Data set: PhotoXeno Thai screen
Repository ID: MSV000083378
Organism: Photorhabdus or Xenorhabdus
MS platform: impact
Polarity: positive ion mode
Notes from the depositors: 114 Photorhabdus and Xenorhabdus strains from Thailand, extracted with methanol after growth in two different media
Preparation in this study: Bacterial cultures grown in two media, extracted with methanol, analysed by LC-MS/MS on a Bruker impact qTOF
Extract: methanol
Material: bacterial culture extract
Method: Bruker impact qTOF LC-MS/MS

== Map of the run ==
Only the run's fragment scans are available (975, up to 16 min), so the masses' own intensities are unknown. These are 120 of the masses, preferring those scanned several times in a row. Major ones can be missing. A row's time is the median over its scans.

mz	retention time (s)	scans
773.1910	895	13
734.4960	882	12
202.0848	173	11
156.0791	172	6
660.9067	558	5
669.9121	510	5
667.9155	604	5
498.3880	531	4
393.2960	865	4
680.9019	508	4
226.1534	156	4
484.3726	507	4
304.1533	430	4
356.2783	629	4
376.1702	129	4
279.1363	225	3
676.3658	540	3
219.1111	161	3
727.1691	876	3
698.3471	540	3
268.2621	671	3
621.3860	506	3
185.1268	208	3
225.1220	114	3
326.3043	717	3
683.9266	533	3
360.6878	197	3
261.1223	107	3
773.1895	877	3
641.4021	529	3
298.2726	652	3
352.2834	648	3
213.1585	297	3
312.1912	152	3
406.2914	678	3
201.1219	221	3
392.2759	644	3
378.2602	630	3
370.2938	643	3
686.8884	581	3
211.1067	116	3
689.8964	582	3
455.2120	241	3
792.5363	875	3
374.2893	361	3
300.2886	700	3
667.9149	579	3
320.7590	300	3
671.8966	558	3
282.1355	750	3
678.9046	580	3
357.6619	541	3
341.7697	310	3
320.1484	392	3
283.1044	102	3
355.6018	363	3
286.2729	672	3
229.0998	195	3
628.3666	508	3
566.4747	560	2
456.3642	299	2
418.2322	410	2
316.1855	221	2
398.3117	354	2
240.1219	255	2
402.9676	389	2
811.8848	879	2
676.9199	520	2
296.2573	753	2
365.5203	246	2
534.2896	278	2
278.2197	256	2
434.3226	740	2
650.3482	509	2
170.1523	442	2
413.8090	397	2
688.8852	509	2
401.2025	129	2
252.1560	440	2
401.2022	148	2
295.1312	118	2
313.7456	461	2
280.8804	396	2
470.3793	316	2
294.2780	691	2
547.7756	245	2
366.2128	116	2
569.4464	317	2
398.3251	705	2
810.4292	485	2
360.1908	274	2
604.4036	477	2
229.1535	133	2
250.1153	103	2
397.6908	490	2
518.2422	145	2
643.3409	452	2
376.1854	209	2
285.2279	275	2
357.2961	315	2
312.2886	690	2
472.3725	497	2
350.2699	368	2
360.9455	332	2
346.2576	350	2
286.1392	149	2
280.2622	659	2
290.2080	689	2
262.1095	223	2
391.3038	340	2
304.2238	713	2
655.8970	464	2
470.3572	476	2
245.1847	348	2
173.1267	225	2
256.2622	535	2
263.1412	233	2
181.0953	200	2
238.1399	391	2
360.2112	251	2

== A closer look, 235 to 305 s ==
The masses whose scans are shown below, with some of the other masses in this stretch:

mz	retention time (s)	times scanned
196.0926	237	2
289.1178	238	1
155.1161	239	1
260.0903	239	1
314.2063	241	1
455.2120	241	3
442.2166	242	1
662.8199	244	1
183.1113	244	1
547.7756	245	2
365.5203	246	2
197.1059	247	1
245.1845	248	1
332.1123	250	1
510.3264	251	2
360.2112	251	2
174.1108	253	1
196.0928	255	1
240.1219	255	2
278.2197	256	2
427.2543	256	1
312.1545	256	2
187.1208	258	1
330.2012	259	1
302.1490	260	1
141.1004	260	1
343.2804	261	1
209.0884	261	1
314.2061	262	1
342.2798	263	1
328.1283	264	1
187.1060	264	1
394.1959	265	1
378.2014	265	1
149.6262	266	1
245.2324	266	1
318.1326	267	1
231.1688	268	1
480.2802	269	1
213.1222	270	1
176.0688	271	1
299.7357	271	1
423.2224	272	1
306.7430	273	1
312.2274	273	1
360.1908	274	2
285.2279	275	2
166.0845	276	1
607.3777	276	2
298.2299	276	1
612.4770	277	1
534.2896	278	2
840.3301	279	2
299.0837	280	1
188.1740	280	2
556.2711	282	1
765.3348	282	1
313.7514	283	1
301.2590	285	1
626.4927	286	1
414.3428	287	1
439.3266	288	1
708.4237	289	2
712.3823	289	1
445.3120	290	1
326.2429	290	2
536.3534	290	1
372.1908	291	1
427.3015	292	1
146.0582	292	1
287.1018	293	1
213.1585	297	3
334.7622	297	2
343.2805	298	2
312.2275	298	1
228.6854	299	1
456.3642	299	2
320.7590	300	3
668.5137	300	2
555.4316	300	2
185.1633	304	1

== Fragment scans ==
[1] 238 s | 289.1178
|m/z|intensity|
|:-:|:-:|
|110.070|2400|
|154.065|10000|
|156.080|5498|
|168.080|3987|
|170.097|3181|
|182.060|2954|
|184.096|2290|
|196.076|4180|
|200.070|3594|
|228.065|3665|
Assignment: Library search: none. Candidate ion formulas, none certain: C15H17N2O4+, score 0.15.

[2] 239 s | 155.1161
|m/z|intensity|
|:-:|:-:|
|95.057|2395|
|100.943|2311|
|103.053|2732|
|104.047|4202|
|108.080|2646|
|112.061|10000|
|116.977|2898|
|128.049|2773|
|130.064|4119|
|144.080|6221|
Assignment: Ion formula probably C8H15N2O+. Some main peaks are unassigned, so the spectrum may be mixed.

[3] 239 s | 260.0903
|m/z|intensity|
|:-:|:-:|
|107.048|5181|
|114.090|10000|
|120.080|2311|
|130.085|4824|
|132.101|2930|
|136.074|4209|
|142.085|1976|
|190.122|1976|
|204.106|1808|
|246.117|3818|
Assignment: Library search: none. Candidate ion formulas, none certain: C14H14NO4+, score 0.70. Top candidate: [M+H]+ of C14H13NO4. Under C14H14NO4+: assigned product ions: 136.074 C8H10NO+, 120.080 C8H10N+, 107.048 C7H7O+.

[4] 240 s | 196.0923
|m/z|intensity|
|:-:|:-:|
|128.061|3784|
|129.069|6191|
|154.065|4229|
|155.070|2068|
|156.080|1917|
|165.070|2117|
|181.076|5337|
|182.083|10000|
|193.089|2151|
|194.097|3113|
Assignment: Ion formula probably C8H15NNaO3+. Another ion of the same compound would help confirm this. Some main peaks are unassigned, so the spectrum may be mixed.

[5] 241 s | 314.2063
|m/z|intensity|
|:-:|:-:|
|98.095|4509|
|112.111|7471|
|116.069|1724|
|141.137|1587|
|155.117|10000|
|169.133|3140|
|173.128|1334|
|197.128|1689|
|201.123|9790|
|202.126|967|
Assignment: C15H28N3O4+; most likely C15H27N3O4 as [M+H]+. No structure assigned. Class: Carboxylic acids and derivatives.
Fragment ions:
98.095 C6H12N+
112.111 C7H14N+
116.069 C5H10NO2+
141.137 C8H17N2+
155.117 C8H15N2O+
169.133 C9H17N2O+
173.128 C8H17N2O2+
197.128 C10H17N2O2+
201.123 C9H17N2O3+

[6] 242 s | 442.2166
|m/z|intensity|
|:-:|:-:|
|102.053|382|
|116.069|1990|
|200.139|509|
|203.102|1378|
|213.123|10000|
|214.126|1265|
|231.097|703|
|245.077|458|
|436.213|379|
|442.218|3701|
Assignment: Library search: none. Candidate ion formulas, none certain: C20H32N3O8+, score 0.10. By mass alone: 116.069 C5H10NO2+.

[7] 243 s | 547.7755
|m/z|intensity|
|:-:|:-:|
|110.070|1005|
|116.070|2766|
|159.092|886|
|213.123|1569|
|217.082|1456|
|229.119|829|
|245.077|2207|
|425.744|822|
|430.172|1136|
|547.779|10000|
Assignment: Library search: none. No formula scored well. By mass alone: 116.070 C5H10NO2+.

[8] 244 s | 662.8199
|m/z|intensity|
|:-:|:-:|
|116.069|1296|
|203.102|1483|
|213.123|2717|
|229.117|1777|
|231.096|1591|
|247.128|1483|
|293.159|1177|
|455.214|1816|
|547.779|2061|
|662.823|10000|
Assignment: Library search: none. No formula scored well. By mass alone: 116.069 C5H10NO2+.

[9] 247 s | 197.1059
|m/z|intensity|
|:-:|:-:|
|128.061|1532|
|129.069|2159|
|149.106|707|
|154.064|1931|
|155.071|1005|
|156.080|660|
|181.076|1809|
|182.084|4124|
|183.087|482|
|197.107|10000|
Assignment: C13H13N2+; most likely C13H12N2 as [M+H]+. No structure assigned.
Fragment ions:
129.069 C10H9+
154.064 C11H8N+
156.080 C11H10N+
181.076 C12H9N2+
197.107 precursor

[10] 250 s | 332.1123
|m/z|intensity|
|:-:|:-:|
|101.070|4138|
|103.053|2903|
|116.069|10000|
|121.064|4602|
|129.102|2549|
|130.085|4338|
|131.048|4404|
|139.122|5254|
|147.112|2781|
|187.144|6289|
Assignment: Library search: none. No formula scored well. By mass alone: 116.069 C5H10NO2+, 101.070 C4H9N2O+.

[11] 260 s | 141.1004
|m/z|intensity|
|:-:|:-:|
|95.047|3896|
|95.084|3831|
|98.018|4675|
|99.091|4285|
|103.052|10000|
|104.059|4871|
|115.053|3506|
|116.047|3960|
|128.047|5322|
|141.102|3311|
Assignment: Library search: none. No formula scored well. Mass differences fit C2H2O to 99.091. By mass alone: 99.091 C5H11N2+.

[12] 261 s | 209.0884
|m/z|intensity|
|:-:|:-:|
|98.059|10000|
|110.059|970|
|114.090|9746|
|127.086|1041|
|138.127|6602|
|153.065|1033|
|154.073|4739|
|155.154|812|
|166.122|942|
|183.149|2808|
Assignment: C8H14N2NaO3+; most likely C8H14N2O3 as [M+Na]+. No structure assigned. Another ion of the same compound would help confirm this.
Fragment ions:
114.090 C6H12NO+
127.086 C6H11N2O+
153.065 C7H9N2O2+

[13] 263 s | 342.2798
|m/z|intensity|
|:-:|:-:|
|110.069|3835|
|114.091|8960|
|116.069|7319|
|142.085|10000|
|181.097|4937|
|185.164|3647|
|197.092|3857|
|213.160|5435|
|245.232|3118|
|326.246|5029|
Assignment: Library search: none. No formula scored well. By mass alone: 116.069 C5H10NO2+.

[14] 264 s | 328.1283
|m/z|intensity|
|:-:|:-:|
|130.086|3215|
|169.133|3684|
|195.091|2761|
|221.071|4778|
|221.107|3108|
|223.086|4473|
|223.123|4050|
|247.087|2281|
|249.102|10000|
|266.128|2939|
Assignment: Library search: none. Candidate ion formulas, none certain: C17H18N3O4+, score 0.28.

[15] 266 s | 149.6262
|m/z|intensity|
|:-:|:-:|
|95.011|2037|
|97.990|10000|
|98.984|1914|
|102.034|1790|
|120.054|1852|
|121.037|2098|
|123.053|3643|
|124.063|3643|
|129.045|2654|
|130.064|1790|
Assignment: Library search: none. No formula scored well.

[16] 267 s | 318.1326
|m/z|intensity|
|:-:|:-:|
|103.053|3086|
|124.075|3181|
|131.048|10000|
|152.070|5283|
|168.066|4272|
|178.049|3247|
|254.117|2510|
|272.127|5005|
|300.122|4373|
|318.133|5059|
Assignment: C17H20NO5+; most likely C17H19NO5 as [M+H]+. No structure assigned.
Fragment ions:
103.053 C8H7+
124.075 C7H10NO+
131.048 C9H7O+
152.070 C8H10NO2+
168.066 C8H10NO3+
178.049 C9H8NO3+
254.117 C16H16NO2+
272.127 C16H18NO3+
300.122 C17H18NO4+
318.133 precursor

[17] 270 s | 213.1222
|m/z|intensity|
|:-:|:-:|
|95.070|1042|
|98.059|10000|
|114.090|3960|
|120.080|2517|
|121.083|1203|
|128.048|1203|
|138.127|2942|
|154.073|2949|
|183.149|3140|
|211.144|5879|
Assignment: Ion formula C10H17N2O3+; adduct and structure open. Possibly formed in the source.
Fragment ions:
98.059 C5H8NO+
114.090 C6H12NO+
120.080 C8H10N+
128.048 C9H6N+
138.127 C9H16N+

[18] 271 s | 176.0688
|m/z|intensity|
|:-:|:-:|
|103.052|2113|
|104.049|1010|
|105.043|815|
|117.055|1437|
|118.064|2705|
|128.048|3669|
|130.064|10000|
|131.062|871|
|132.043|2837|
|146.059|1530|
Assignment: C10H10NO2+; most likely C10H9NO2 as [M+H]+. No structure assigned.
Fragment ions:
103.052 C8H7+
104.049 C7H6N+
118.064 C8H8N+
128.048 C9H6N+
130.064 C9H8N+
132.043 C8H6NO+
146.059 C9H8NO+

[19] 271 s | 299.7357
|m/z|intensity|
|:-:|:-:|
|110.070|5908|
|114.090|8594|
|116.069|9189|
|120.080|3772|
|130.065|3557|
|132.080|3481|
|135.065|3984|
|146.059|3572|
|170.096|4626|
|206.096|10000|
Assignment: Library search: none. No formula scored well.

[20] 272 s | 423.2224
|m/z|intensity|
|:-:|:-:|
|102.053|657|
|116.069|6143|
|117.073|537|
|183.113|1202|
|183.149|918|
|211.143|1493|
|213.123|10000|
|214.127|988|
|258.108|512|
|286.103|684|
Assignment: C20H31N4O6+; most likely C20H30N4O6 as [M+H]+. No structure assigned.
Fragment ions:
102.053 C4H8NO2+
116.069 C5H10NO2+
183.113 C9H15N2O2+
183.149 C10H19N2O+
211.143 C11H19N2O2+
213.123 C10H17N2O3+
258.108 C10H16N3O5+
286.103 C11H16N3O6+

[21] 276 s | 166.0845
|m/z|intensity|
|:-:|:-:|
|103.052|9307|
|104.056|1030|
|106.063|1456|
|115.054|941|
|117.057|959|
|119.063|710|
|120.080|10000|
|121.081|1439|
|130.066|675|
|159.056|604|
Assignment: C9H12NO2+; most likely C9H11NO2 as [M+H]+. No structure assigned.
Ranked candidates for C9H11NO2 [M+H]+:
Phenylalanine, NC(Cc1ccccc1)C(=O)O 0.24
other 0.76
Fragment ions:
103.052 C8H7+
106.063 C7H8N+
120.080 C8H10N+
130.066 C9H8N+

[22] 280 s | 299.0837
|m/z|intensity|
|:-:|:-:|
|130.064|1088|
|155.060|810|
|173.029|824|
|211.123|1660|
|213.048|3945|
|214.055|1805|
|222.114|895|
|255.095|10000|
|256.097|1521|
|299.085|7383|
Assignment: Ion formula probably C16H15N2O2S+.
Fragment ions:
130.064 C9H8N+
155.060 C10H7N2+
211.123 C14H15N2+
213.048 C12H9N2S+
255.095 C15H15N2S+
299.085 precursor

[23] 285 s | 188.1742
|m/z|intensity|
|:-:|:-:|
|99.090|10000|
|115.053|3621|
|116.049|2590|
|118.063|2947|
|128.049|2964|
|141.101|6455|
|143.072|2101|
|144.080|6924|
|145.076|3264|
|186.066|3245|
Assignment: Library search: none. No formula scored well. By mass alone: 99.090 C5H11N2+.

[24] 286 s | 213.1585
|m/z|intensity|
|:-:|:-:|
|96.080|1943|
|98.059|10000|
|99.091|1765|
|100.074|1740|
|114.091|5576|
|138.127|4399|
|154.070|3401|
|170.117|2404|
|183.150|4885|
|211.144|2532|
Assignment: Ion formula probably C11H21N2O2+.
Fragment ions:
96.080 C6H10N+
98.059 C5H8NO+
99.091 C5H11N2+
100.074 C5H10NO+
114.091 C6H12NO+
138.127 C9H16N+
170.117 C9H16NO2+
183.150 C10H19N2O+

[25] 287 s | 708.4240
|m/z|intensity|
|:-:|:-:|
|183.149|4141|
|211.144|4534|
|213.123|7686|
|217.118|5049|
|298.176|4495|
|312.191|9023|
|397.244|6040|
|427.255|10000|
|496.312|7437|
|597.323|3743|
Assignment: Likely CC(C)C(NC(=O)C(NC(=O)C1CCCN1C(=O)C(N)C(C)O)C(C)C)C(=O)NC(C(=O)N1CCCC1C(=O)N1CCCC1C(=O)O)C(C)C or a close isomer (C34H57N7O9, [M+H]+). Class: Polypeptides.
Fragment ions:
183.149 C10H19N2O+
211.144 C11H19N2O2+
213.123 C10H17N2O3+

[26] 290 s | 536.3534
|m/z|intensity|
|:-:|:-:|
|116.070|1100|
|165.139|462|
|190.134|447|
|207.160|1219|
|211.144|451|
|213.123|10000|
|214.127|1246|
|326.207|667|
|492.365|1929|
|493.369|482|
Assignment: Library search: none. No formula scored well. Mass differences fit CO2 to 492.365. By mass alone: 116.070 C5H10NO2+.

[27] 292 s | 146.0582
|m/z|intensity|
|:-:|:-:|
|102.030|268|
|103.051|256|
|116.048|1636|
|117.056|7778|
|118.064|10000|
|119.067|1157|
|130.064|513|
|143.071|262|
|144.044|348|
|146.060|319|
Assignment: Ion formula C9H8NO+; adduct and structure open.
Fragment ions:
116.048 C8H6N+
118.064 C8H8N+
146.060 precursor

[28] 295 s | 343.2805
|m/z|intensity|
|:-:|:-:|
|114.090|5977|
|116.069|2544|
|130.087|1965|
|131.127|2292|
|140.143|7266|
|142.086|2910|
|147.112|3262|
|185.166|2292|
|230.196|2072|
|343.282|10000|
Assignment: Ion formula probably C16H35N6O2+. This scan alone may not settle the call.
Fragment ions:
114.090 C6H12NO+
116.069 C5H10NO2+
130.087 C6H12NO2+
131.127 C5H15N4+
140.143 C9H18N+
142.086 C7H12NO2+
147.112 C6H15N2O2+
230.196 C10H24N5O+
343.282 precursor

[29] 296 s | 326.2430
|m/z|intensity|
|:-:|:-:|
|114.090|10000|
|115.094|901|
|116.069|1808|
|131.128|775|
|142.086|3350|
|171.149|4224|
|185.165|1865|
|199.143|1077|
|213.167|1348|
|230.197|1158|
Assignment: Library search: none. Candidate ion formulas, none certain: C17H32N3O3+, score 0.18. By mass alone: 131.128 C5H15N4+, 116.069 C5H10NO2+.

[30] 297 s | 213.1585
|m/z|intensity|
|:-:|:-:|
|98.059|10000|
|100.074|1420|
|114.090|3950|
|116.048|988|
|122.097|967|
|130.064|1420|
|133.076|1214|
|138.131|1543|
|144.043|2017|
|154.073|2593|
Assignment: Ion formula probably C11H21N2O2+. Possibly formed in the source.
Fragment ions:
98.059 C5H8NO+
100.074 C5H10NO+
114.090 C6H12NO+
116.048 C8H6N+
122.097 C8H12N+
133.076 C8H9N2+

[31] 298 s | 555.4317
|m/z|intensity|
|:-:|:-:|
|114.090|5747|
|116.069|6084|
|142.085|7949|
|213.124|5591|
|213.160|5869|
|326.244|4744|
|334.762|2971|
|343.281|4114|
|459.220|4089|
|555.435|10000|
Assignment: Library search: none. No formula scored well. By mass alone: 116.069 C5H10NO2+.

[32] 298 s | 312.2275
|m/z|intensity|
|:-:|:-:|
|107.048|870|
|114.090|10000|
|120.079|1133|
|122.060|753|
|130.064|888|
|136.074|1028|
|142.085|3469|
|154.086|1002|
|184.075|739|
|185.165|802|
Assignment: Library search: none. Candidate ion formulas, none certain: C16H30N3O3+, score 0.14; C14H35NO4P+, score 0.09.

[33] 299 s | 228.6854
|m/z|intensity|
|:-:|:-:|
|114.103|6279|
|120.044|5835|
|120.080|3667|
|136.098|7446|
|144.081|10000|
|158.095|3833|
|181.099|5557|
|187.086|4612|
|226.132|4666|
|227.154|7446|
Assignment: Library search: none. No formula scored well.

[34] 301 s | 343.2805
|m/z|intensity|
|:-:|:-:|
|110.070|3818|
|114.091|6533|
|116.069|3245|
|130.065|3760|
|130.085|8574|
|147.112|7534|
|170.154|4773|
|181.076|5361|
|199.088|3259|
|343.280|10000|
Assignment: Ion formula probably C16H35N6O2+. This scan alone may not settle the call.
Fragment ions:
110.070 C5H8N3+
114.091 C6H12NO+
116.069 C5H10NO2+
130.065 C9H8N+
130.085 C6H12NO2+
147.112 C6H15N2O2+
170.154 C10H20NO+
181.076 C12H9N2+
343.280 precursor

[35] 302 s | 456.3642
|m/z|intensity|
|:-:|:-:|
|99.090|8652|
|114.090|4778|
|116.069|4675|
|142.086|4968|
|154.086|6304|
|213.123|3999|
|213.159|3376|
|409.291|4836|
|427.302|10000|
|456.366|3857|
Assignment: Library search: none. No formula scored well. By mass alone: 116.069 C5H10NO2+, 99.090 C5H11N2+.

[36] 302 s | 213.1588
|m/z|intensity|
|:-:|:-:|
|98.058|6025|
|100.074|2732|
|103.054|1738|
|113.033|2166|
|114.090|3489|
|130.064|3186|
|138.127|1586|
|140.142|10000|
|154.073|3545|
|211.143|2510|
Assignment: Ion formula probably C11H21N2O2+.
Ranked candidates for C11H20N2O2 [M+H]+:
Brivaracetam, CCCC1CC(=O)N(C(CC)C(N)=O)C1 0.24
other 0.76
Fragment ions:
98.058 C5H8NO+
100.074 C5H10NO+
103.054 C8H7+
113.033 C4H5N2O2+
114.090 C6H12NO+
138.127 C9H16N+
140.142 C9H18N+

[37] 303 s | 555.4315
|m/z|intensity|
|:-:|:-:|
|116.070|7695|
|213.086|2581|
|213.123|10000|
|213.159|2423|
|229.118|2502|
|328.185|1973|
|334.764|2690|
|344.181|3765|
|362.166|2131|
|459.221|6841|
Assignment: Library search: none. No formula scored well. By mass alone: 116.070 C5H10NO2+.

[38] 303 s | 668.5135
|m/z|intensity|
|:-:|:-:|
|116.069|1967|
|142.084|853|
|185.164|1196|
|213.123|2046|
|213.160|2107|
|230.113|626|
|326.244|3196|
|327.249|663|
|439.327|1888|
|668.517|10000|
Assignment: Ion formula probably C33H66N9O5+.
Fragment ions:
116.069 C5H10NO2+
185.164 C10H21N2O+
213.123 C10H17N2O3+
213.160 C11H21N2O2+
439.327 C23H43N4O4+
668.517 precursor

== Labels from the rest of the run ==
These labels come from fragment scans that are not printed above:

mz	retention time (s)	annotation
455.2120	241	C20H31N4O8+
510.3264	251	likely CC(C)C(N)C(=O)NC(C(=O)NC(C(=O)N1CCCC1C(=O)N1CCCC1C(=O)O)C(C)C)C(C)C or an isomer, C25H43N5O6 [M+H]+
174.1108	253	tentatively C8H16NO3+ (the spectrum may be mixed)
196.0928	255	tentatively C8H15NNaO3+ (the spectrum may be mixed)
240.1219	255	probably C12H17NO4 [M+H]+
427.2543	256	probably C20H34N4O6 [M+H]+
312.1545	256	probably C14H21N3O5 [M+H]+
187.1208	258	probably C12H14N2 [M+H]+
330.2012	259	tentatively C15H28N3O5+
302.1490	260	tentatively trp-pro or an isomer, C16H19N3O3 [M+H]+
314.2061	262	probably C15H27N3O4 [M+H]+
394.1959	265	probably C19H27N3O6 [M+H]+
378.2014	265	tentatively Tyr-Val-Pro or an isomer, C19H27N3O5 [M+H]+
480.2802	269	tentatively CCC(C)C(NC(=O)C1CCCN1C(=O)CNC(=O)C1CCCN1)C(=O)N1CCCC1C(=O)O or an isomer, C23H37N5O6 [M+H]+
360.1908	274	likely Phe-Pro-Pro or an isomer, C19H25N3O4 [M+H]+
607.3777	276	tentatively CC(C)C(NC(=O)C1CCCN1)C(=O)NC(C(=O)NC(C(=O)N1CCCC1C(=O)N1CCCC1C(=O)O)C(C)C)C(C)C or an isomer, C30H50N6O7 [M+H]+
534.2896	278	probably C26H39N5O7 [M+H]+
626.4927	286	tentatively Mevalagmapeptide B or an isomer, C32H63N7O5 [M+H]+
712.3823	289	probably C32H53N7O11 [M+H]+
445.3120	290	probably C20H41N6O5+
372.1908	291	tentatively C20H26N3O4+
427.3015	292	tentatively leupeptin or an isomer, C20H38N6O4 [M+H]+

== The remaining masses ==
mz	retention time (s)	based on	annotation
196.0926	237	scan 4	tentatively C8H15NNaO3+ (the spectrum may be mixed)
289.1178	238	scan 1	unknown
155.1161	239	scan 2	tentatively C8H15N2O+ (the spectrum may be mixed)
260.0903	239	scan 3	unknown
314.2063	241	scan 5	probably C15H27N3O4 [M+H]+
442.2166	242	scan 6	unknown
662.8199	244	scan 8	unknown
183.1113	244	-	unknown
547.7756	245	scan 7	unknown
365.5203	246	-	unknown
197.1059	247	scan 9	probably C13H12N2 [M+H]+
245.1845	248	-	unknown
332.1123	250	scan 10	unknown
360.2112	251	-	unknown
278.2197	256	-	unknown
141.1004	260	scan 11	unknown
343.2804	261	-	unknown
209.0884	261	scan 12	probably C8H14N2O3 [M+Na]+
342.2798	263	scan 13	unknown
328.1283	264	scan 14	unknown
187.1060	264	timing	probably [M+H]+ of the molecule that gives 209.0884 (C8H14N2O3)
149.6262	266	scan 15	unknown
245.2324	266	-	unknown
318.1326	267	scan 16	probably C17H19NO5 [M+H]+
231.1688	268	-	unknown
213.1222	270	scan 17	C10H17N2O3+
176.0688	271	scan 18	probably C10H9NO2 [M+H]+
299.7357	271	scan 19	unknown
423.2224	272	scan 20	probably C20H30N4O6 [M+H]+
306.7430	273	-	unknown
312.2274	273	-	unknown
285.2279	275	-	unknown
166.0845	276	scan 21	probably C9H11NO2 [M+H]+
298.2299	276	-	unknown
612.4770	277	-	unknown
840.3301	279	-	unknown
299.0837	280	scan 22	tentatively C16H15N2O2S+
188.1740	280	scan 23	unknown
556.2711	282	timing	probably [M+Na]+ of the molecule that gives 534.2896 (C26H39N5O7)
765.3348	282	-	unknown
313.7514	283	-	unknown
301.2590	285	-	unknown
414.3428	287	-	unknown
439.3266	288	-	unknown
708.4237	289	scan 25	likely CC(C)C(NC(=O)C(NC(=O)C1CCCN1C(=O)C(N)C(C)O)C(C)C)C(=O)NC(C(=O)N1CCCC1C(=O)N1CCCC1C(=O)O)C(C)C or an isomer, C34H57N7O9 [M+H]+
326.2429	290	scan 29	unknown
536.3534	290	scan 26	unknown
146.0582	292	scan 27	C9H8NO+
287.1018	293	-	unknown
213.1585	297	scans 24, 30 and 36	tentatively C11H21N2O2+
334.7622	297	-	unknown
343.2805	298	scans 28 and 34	tentatively C16H35N6O2+
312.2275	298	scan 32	unknown
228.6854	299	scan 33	unknown
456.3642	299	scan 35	unknown
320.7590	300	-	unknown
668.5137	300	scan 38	tentatively C33H66N9O5+
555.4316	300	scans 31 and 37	unknown
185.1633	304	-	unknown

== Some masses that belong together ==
- At 261 s, 2 masses probably come from one molecule, C8H14N2O3: 209.0884 [M+Na]+ and 187.1060 [M+H]+.
- At 278 s, 2 masses probably come from one molecule, C26H39N5O7: 534.2896 [M+H]+ and 556.2711 [M+Na]+.